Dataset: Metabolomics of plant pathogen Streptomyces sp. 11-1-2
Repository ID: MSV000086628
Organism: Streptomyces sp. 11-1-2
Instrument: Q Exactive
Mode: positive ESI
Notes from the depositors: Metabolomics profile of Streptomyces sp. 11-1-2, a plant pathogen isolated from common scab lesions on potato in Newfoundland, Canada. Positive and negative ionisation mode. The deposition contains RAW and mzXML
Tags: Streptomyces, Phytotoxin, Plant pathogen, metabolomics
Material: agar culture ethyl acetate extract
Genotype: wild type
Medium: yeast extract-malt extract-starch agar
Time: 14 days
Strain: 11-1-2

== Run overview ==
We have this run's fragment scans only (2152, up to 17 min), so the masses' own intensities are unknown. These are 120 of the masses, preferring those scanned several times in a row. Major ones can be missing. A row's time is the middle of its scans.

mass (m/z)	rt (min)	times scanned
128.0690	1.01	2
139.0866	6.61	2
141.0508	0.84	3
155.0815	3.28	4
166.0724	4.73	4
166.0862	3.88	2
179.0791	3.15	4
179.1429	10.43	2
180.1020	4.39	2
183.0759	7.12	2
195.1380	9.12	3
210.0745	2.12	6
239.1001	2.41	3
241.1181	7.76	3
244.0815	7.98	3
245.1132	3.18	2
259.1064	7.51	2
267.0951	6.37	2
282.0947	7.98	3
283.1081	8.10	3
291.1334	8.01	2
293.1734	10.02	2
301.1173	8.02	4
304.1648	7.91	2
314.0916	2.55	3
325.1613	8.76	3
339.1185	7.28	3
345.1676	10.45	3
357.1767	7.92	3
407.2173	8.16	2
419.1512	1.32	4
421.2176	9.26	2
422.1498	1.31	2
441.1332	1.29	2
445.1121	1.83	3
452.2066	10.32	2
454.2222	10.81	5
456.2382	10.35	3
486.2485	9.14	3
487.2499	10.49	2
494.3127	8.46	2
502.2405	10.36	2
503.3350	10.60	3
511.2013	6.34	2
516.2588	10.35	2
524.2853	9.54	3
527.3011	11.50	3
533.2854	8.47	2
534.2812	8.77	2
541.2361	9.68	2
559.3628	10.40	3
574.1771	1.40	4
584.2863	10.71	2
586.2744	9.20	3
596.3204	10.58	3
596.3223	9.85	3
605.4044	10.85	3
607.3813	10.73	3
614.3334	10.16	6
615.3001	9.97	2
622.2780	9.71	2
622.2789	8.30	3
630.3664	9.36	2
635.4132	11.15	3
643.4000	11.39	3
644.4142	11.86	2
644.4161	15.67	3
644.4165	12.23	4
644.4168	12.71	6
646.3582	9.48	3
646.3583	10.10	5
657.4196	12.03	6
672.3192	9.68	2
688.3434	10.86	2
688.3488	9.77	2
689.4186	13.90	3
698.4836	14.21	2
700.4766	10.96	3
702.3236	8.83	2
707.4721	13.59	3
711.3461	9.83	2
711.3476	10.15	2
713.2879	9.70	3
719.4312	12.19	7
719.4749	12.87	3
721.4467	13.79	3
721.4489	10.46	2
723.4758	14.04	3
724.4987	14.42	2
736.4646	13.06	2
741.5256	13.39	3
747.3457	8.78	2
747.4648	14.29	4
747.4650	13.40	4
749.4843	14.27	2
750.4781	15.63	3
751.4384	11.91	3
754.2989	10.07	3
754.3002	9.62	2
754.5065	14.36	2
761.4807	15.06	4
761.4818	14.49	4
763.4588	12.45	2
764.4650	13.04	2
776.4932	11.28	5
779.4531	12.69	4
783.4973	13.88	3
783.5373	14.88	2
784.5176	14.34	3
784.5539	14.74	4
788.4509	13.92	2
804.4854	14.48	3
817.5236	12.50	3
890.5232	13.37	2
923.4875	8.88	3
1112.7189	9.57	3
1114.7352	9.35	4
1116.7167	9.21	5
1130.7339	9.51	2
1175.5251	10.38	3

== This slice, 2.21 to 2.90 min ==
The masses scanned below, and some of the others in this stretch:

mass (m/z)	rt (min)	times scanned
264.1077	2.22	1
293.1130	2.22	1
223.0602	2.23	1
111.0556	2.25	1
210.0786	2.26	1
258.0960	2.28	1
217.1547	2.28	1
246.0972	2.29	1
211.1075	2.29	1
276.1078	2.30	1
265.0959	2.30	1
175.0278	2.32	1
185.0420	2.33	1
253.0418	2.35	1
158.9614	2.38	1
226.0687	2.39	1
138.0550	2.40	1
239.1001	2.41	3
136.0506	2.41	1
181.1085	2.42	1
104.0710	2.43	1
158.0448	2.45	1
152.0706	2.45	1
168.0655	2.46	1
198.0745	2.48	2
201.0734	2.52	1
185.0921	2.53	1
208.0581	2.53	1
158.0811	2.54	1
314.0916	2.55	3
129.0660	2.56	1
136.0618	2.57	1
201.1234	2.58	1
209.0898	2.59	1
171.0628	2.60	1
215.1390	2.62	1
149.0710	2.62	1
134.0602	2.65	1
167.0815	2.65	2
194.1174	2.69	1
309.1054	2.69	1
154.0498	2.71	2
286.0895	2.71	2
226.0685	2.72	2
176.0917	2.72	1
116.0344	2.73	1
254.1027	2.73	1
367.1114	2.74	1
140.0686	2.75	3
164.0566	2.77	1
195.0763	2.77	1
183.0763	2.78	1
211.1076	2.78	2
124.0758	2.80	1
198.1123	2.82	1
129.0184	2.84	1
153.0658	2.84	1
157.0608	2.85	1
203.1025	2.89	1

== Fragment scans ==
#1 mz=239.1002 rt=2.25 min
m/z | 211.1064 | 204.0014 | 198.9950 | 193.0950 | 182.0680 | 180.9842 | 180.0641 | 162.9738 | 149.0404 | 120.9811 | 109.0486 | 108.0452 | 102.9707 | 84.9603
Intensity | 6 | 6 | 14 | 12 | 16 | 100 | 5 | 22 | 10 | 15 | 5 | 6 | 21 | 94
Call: The ion is C9H16N2NaO4+. This ion alone may not settle the call. Some main peaks are unassigned, so the spectrum may be mixed.

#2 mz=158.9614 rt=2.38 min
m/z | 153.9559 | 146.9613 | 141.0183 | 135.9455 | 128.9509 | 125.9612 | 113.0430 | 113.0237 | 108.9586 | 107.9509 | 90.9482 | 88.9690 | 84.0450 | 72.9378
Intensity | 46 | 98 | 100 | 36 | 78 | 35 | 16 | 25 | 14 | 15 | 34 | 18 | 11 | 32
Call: Reads as salt cluster ion. (p = 0.80)

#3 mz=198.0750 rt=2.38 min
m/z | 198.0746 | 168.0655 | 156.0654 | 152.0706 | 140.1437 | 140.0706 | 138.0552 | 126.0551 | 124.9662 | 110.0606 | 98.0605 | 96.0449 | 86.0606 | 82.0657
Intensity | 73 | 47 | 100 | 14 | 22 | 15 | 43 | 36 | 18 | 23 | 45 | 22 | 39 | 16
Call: Neutral losses: CH2O to 168.0655, C2H2O to 156.0654, CH2O2 to 152.0706, C2H4O2 to 138.0552. By mass alone: 168.0655 C8H10NO3+, 156.0654 C7H10NO3+, 138.0552 C7H8NO2+, 98.0605 C5H8NO+, 86.0606 C4H8NO+.

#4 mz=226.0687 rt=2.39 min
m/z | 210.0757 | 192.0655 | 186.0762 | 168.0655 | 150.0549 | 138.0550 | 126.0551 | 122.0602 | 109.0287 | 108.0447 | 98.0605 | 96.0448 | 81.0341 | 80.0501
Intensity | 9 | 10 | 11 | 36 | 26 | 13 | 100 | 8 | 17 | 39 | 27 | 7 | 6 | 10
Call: C8H13NNaO5+; most likely C8H13NO5 as [M+Na]+. No structure assigned. This ion alone may not settle the call. (p = 0.74)

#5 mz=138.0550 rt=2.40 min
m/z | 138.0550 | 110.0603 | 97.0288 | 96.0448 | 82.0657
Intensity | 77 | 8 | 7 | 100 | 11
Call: Fragments: 96.0448 C5H6NO+, 82.0657 C5H8N+. The ion is C7H8NO2+. (p = 0.99)

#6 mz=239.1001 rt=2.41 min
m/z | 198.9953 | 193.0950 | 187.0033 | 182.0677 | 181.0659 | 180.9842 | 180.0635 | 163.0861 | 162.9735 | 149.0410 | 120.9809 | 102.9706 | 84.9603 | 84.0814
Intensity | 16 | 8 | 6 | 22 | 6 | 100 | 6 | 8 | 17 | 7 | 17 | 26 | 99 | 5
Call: Best ion formula, uncertain: C9H16N2NaO4+. This ion alone may not settle the call. Some main peaks are unassigned, so the spectrum may be mixed.

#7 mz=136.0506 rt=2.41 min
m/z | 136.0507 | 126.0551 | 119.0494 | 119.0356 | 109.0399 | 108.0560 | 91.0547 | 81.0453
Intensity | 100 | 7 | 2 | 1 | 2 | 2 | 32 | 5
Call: Peaks explained: 109.0399 C5H5N2O+, 108.0560 C5H6N3+, 81.0453 C4H5N2+. C6H6N3O+; most likely C6H5N3O as [M+H]+. No structure assigned.

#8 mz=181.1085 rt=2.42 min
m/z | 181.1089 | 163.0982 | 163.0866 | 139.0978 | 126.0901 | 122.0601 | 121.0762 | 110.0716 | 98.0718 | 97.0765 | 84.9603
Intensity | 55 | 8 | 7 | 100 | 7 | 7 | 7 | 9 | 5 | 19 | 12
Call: The ion is C8H13N4O+. (p = 1.00)

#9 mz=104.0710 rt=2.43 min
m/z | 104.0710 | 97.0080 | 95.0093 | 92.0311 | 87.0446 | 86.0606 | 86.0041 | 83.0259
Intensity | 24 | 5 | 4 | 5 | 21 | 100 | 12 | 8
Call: Best ion formula, uncertain: C4H10NO2+. (p = 0.83).
Chance of each structure for C4H9NO2 [M+H]+: HBA, CC(O)CC(N)=O 14% | 3-amino-3-hydroxybutan-2-one, CC(=O)C(C)(N)O 5% | 3-Aminobutanoic acid, CC(N)CC(=O)O 4% | none of these 77%

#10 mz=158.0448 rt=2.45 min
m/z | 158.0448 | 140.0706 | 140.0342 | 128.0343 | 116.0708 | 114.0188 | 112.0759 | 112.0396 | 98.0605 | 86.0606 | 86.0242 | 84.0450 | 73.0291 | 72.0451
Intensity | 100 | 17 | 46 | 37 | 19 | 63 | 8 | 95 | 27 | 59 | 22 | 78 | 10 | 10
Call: Peaks explained: 112.0396 C5H6NO2+, 84.0450 C4H6NO+. The ion is C6H8NO4+. (p = 0.97)

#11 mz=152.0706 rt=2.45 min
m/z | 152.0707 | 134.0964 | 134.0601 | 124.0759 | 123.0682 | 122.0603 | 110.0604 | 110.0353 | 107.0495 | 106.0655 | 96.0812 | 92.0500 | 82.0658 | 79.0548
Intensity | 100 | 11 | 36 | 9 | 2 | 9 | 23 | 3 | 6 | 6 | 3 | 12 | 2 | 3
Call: The ion is C8H10NO2+. (p = 1.00)

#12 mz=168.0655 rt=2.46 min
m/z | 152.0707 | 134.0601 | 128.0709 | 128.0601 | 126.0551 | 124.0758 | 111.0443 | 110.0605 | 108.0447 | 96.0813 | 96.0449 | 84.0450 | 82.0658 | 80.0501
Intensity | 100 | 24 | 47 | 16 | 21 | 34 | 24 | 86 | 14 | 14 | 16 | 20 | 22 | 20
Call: The ion is C8H10NO3+. (p = 1.00)

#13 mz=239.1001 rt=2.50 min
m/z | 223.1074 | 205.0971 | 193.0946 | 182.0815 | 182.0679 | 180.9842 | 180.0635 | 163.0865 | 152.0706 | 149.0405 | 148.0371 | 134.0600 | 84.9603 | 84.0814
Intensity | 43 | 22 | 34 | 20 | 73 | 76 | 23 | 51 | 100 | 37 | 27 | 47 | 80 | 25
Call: The ion is C9H16N2NaO4+. This ion alone may not settle the call. (p = 0.91)

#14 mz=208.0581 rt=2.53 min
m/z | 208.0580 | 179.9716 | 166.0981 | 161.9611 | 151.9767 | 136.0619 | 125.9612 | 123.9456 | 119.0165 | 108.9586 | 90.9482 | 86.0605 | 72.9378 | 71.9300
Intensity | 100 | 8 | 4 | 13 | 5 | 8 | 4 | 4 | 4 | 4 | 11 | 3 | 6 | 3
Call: Best ion formula, uncertain: C8H11NNaO4+. This ion alone may not settle the call.

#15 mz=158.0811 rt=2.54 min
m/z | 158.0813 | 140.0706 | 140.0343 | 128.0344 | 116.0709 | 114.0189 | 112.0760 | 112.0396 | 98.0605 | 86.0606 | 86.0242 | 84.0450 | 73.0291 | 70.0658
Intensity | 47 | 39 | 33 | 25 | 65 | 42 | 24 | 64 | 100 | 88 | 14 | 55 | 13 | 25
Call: The ion is C7H12NO3+. (p = 0.99)

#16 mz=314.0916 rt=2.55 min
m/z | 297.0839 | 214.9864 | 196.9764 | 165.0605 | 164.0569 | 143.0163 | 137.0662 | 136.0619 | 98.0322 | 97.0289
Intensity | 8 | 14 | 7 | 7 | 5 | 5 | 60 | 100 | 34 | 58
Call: Fragment formulas: 214.9864 C5H3N4O4S+, 164.0569 C6H6N5O+, 143.0163 C6H7O2S+, 136.0619 C5H6N5+, 97.0289 C5H5O2+. Likely 5'-Deoxy-5'-(methylsulfinyl)adenosine, C[S+]([O-])CC1OC(n2cnc3c(N)ncnc32)C(O)C1O or a close isomer (C11H15N5O4S, [M+H]+). (p = 0.71).
Chance of each structure for C11H15N5O4S [M+H]+: 5'-Deoxy-5'-(methylsulfinyl)adenosine, C[S+]([O-])CC1OC(n2cnc3c(N)ncnc32)C(O)C1O 35% | none of these 65%

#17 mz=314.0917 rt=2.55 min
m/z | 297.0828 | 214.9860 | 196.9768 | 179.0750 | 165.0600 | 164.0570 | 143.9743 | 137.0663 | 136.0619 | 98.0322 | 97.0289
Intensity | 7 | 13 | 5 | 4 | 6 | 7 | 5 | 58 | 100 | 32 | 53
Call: Likely 5'-Deoxy-5'-(methylsulfinyl)adenosine, C[S+]([O-])CC1OC(n2cnc3c(N)ncnc32)C(O)C1O or a close isomer (C11H15N5O4S, [M+H]+). (p = 0.71). Class: 5'-deoxyribonucleosides.
Chance of each structure for C11H15N5O4S [M+H]+: 5'-Deoxy-5'-(methylsulfinyl)adenosine, C[S+]([O-])CC1OC(n2cnc3c(N)ncnc32)C(O)C1O 36% | none of these 64%

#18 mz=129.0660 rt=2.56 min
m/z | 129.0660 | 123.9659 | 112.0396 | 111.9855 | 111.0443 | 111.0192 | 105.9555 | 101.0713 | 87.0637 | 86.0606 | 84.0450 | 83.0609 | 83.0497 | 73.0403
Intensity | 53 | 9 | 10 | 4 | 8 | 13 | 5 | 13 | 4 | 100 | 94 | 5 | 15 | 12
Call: The ion is C5H9N2O2+. (p = 1.00).
Chance of each structure: 5,6-dihydro thymine, CC1CNC(=O)NC1=O as [M+H]+ 46% | 2-methyl-2,5-dihydropyrazine-3,6-diol, CC1NC(=O)CNC1=O as [M+H]+ 4% | beta-Ureidoisobutyric acid, CC(CNC(N)=O)C(=O)O as [M+H-H2O]+ 3% | none of these 47%

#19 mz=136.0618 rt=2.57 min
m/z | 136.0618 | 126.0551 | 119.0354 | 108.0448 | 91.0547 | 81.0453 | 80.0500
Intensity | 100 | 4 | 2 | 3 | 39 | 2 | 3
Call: The ion is C5H6N5+.

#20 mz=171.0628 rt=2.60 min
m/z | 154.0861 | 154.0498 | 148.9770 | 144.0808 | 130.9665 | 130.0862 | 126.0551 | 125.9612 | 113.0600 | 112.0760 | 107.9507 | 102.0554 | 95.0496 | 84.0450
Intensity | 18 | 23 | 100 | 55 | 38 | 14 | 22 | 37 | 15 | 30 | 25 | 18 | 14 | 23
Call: By mass alone: 126.0551 C6H8NO2+, 102.0554 C4H8NO2+.

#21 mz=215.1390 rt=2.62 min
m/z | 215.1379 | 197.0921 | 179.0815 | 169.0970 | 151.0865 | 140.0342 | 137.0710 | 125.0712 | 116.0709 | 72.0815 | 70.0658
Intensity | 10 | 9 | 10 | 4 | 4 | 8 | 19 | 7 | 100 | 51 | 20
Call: Peaks explained: 137.0710 C7H9N2O+, 116.0709 C5H10NO2+, 72.0815 C4H10N+, 70.0658 C4H8N+. C10H19N2O3+; most likely C10H18N2O3 as [M+H]+. No structure assigned. (p = 0.99)

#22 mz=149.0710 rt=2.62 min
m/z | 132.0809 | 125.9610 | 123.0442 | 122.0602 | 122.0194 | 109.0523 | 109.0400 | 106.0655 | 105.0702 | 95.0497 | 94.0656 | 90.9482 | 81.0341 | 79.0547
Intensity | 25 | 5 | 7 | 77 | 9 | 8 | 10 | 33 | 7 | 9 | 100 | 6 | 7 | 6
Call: The ion is C8H9N2O+. (p = 0.96)

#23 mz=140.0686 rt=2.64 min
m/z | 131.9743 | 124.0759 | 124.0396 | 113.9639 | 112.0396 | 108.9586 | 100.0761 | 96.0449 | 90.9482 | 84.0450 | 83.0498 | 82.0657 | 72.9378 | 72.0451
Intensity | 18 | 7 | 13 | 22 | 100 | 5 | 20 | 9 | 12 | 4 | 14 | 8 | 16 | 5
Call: By mass alone: 100.0761 C5H10NO+, 96.0449 C5H6NO+.

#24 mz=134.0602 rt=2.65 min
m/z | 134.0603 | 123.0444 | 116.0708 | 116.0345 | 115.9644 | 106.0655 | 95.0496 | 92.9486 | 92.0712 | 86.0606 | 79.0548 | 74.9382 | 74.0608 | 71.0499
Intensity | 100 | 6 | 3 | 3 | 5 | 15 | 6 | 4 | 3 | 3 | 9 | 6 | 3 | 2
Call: The ion is C8H8NO+. Possibly formed in the source.

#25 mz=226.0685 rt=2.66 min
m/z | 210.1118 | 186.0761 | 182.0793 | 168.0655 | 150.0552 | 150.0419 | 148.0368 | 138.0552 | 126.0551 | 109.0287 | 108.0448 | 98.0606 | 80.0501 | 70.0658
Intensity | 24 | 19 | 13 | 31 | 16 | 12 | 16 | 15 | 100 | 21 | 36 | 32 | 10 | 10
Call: C8H13NNaO5+; most likely C8H13NO5 as [M+Na]+. No structure assigned. This ion alone may not settle the call. (p = 0.76)

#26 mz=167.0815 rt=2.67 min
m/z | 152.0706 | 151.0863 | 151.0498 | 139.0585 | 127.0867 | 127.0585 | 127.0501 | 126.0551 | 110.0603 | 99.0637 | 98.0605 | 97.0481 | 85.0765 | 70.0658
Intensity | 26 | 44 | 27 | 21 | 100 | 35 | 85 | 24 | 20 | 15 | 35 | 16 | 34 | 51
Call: Fragment formulas: 127.0501 C5H7N2O2+, 98.0605 C5H8NO+, 70.0658 C4H8N+. Best ion formula, uncertain: C8H11N2O2+. (p = 0.86)

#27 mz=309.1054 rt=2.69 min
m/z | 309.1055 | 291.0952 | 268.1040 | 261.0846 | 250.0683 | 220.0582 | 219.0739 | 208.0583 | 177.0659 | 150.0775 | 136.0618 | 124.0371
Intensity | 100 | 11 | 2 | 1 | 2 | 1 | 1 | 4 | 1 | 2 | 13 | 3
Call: Best ion formula, uncertain: C12H18N2NaO6+. This ion alone may not settle the call. (p = 0.64)

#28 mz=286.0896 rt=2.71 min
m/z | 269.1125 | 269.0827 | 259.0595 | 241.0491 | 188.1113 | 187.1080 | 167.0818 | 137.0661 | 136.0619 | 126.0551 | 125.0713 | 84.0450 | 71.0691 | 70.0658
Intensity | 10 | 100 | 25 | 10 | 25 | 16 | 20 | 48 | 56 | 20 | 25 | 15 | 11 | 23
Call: By mass alone: 167.0818 C8H11N2O2+, 136.0619 C5H6N5+, 126.0551 C6H8NO2+, 125.0713 C6H9N2O+. Possible markers: 136.0619 (protonated adenine).

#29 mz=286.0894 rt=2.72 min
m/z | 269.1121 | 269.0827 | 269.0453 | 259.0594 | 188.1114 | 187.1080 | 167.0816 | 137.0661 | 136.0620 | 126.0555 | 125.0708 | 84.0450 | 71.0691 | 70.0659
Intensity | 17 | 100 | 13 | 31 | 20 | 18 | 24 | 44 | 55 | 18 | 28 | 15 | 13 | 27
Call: By mass alone: 167.0816 C8H11N2O2+, 136.0620 C5H6N5+, 126.0555 C6H8NO2+, 125.0708 C6H9N2O+, 84.0450 C4H6NO+. Possible markers: 136.0620 (protonated adenine).

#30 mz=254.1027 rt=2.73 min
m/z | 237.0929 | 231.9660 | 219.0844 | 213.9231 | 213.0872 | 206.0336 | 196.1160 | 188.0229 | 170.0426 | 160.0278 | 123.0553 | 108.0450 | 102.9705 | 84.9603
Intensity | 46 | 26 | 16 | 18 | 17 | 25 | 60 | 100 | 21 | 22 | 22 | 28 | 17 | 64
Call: Neutral losses: C6H10O4 to 108.0450. By mass alone: 123.0553 C6H7N2O+, 108.0450 C6H6NO+.

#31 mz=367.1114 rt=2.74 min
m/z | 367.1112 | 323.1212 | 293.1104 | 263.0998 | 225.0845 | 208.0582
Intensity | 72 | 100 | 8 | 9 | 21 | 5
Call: Candidate ion formulas, none certain: C14H20N2NaO8+ 0.43. Neutral losses: CO2 to 323.1212.

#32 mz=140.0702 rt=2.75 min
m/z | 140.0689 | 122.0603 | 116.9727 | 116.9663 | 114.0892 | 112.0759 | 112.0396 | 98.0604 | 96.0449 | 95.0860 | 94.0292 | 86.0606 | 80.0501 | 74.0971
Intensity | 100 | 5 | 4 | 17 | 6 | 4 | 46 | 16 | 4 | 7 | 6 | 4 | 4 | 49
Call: Neutral losses: C2H4 to 112.0396, C2H2O to 98.0604, C2H6O to 94.0292. By mass alone: 122.0603 C7H8NO+, 112.0759 C6H10NO+, 112.0396 C5H6NO2+, 98.0604 C5H8NO+, 94.0292 C5H4NO+.

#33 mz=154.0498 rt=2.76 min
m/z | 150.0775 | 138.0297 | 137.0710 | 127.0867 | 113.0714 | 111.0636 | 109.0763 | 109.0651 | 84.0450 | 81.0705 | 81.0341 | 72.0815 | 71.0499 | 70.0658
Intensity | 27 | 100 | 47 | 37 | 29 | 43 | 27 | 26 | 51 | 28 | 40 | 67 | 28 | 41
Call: Fragments: 84.0450 C4H6NO+, 81.0341 C5H5O+, 71.0499 C4H7O+, 70.0658 C4H8N+. Best ion formula, uncertain: C7H8NO3+. Some main peaks are unassigned, so the spectrum may be mixed.

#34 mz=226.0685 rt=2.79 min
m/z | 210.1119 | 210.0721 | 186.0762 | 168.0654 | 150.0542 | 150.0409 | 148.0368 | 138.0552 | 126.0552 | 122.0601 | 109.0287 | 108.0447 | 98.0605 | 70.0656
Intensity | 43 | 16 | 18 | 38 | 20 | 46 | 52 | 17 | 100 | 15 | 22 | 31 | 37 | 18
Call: C8H13NNaO5+; most likely C8H13NO5 as [M+Na]+. No structure assigned. This ion alone may not settle the call. (p = 0.81)

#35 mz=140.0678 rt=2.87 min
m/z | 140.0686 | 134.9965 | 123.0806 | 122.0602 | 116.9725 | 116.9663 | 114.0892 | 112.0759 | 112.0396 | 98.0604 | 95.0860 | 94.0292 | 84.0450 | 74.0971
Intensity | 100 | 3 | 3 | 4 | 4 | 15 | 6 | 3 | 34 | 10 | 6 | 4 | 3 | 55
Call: By mass alone: 98.0604 C5H8NO+, 95.0860 C7H11+, 94.0292 C5H4NO+.

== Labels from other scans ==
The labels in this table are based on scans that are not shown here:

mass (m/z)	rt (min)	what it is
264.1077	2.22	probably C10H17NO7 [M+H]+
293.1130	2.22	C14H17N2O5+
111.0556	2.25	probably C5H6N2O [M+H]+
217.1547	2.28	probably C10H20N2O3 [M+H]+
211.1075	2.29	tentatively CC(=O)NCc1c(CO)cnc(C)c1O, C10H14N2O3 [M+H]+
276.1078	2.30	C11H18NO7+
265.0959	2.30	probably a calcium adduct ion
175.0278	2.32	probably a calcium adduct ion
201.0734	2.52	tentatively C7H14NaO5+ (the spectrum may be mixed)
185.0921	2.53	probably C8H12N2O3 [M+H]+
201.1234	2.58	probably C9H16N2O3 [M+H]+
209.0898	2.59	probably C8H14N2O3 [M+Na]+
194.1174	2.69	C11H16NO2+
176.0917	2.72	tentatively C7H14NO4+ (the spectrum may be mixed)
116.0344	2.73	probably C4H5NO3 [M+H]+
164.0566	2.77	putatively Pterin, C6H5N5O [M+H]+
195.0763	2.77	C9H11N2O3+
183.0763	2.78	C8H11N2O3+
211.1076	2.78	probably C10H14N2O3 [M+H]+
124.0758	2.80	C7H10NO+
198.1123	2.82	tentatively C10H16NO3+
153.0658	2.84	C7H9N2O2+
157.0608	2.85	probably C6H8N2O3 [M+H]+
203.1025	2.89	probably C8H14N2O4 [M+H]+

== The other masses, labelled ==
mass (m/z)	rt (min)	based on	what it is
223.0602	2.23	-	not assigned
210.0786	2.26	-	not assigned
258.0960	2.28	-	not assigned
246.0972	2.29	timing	probably [M+H-H2O]+ of the molecule that gives 264.1077 (C10H17NO7)
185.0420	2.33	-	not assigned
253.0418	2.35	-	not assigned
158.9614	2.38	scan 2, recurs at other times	probably a salt cluster ion (perhaps background, or a peak's tail)
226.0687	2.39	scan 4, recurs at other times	probably C8H13NO5 [M+Na]+ (perhaps background, or a peak's tail)
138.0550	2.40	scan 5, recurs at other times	C7H8NO2+ (perhaps background, or a peak's tail)
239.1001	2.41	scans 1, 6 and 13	probably C9H16N2NaO4+ (the spectrum may be mixed)
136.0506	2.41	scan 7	probably C6H5N3O [M+H]+
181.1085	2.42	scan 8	C8H13N4O+
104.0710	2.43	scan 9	tentatively C4H10NO2+
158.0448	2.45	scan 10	C6H8NO4+
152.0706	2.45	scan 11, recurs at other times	C8H10NO2+ (perhaps background, or a peak's tail)
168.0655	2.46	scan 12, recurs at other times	C8H10NO3+ (perhaps background, or a peak's tail)
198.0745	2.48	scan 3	not assigned
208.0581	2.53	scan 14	tentatively C8H11NNaO4+
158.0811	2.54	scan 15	C7H12NO3+
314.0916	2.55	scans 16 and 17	likely 5'-Deoxy-5'-(methylsulfinyl)adenosine or an isomer, C11H15N5O4S [M+H]+
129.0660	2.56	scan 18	C5H9N2O2+
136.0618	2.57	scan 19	probably C5H6N5+
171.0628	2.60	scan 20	not assigned
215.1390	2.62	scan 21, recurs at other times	probably C10H18N2O3 [M+H]+ (perhaps background, or a peak's tail)
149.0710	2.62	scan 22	C8H9N2O+
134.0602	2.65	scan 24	probably C8H8NO+
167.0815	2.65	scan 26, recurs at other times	tentatively C8H11N2O2+ (perhaps background, or a peak's tail)
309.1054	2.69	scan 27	tentatively C12H18N2NaO6+
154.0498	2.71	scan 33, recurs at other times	tentatively C7H8NO3+ (the spectrum may be mixed) (perhaps background, or a peak's tail)
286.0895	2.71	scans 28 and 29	not assigned
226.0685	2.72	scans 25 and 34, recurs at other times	probably C8H13NO5 [M+Na]+ (perhaps background, or a peak's tail)
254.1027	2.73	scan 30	not assigned
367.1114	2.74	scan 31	not assigned
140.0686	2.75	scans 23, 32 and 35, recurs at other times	not assigned (perhaps background, or a peak's tail)
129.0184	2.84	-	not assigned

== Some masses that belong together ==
- At 2.22 min, 2 masses probably come from one molecule, C10H17NO7: 264.1077 [M+H]+ and 246.0972 [M+H-H2O]+.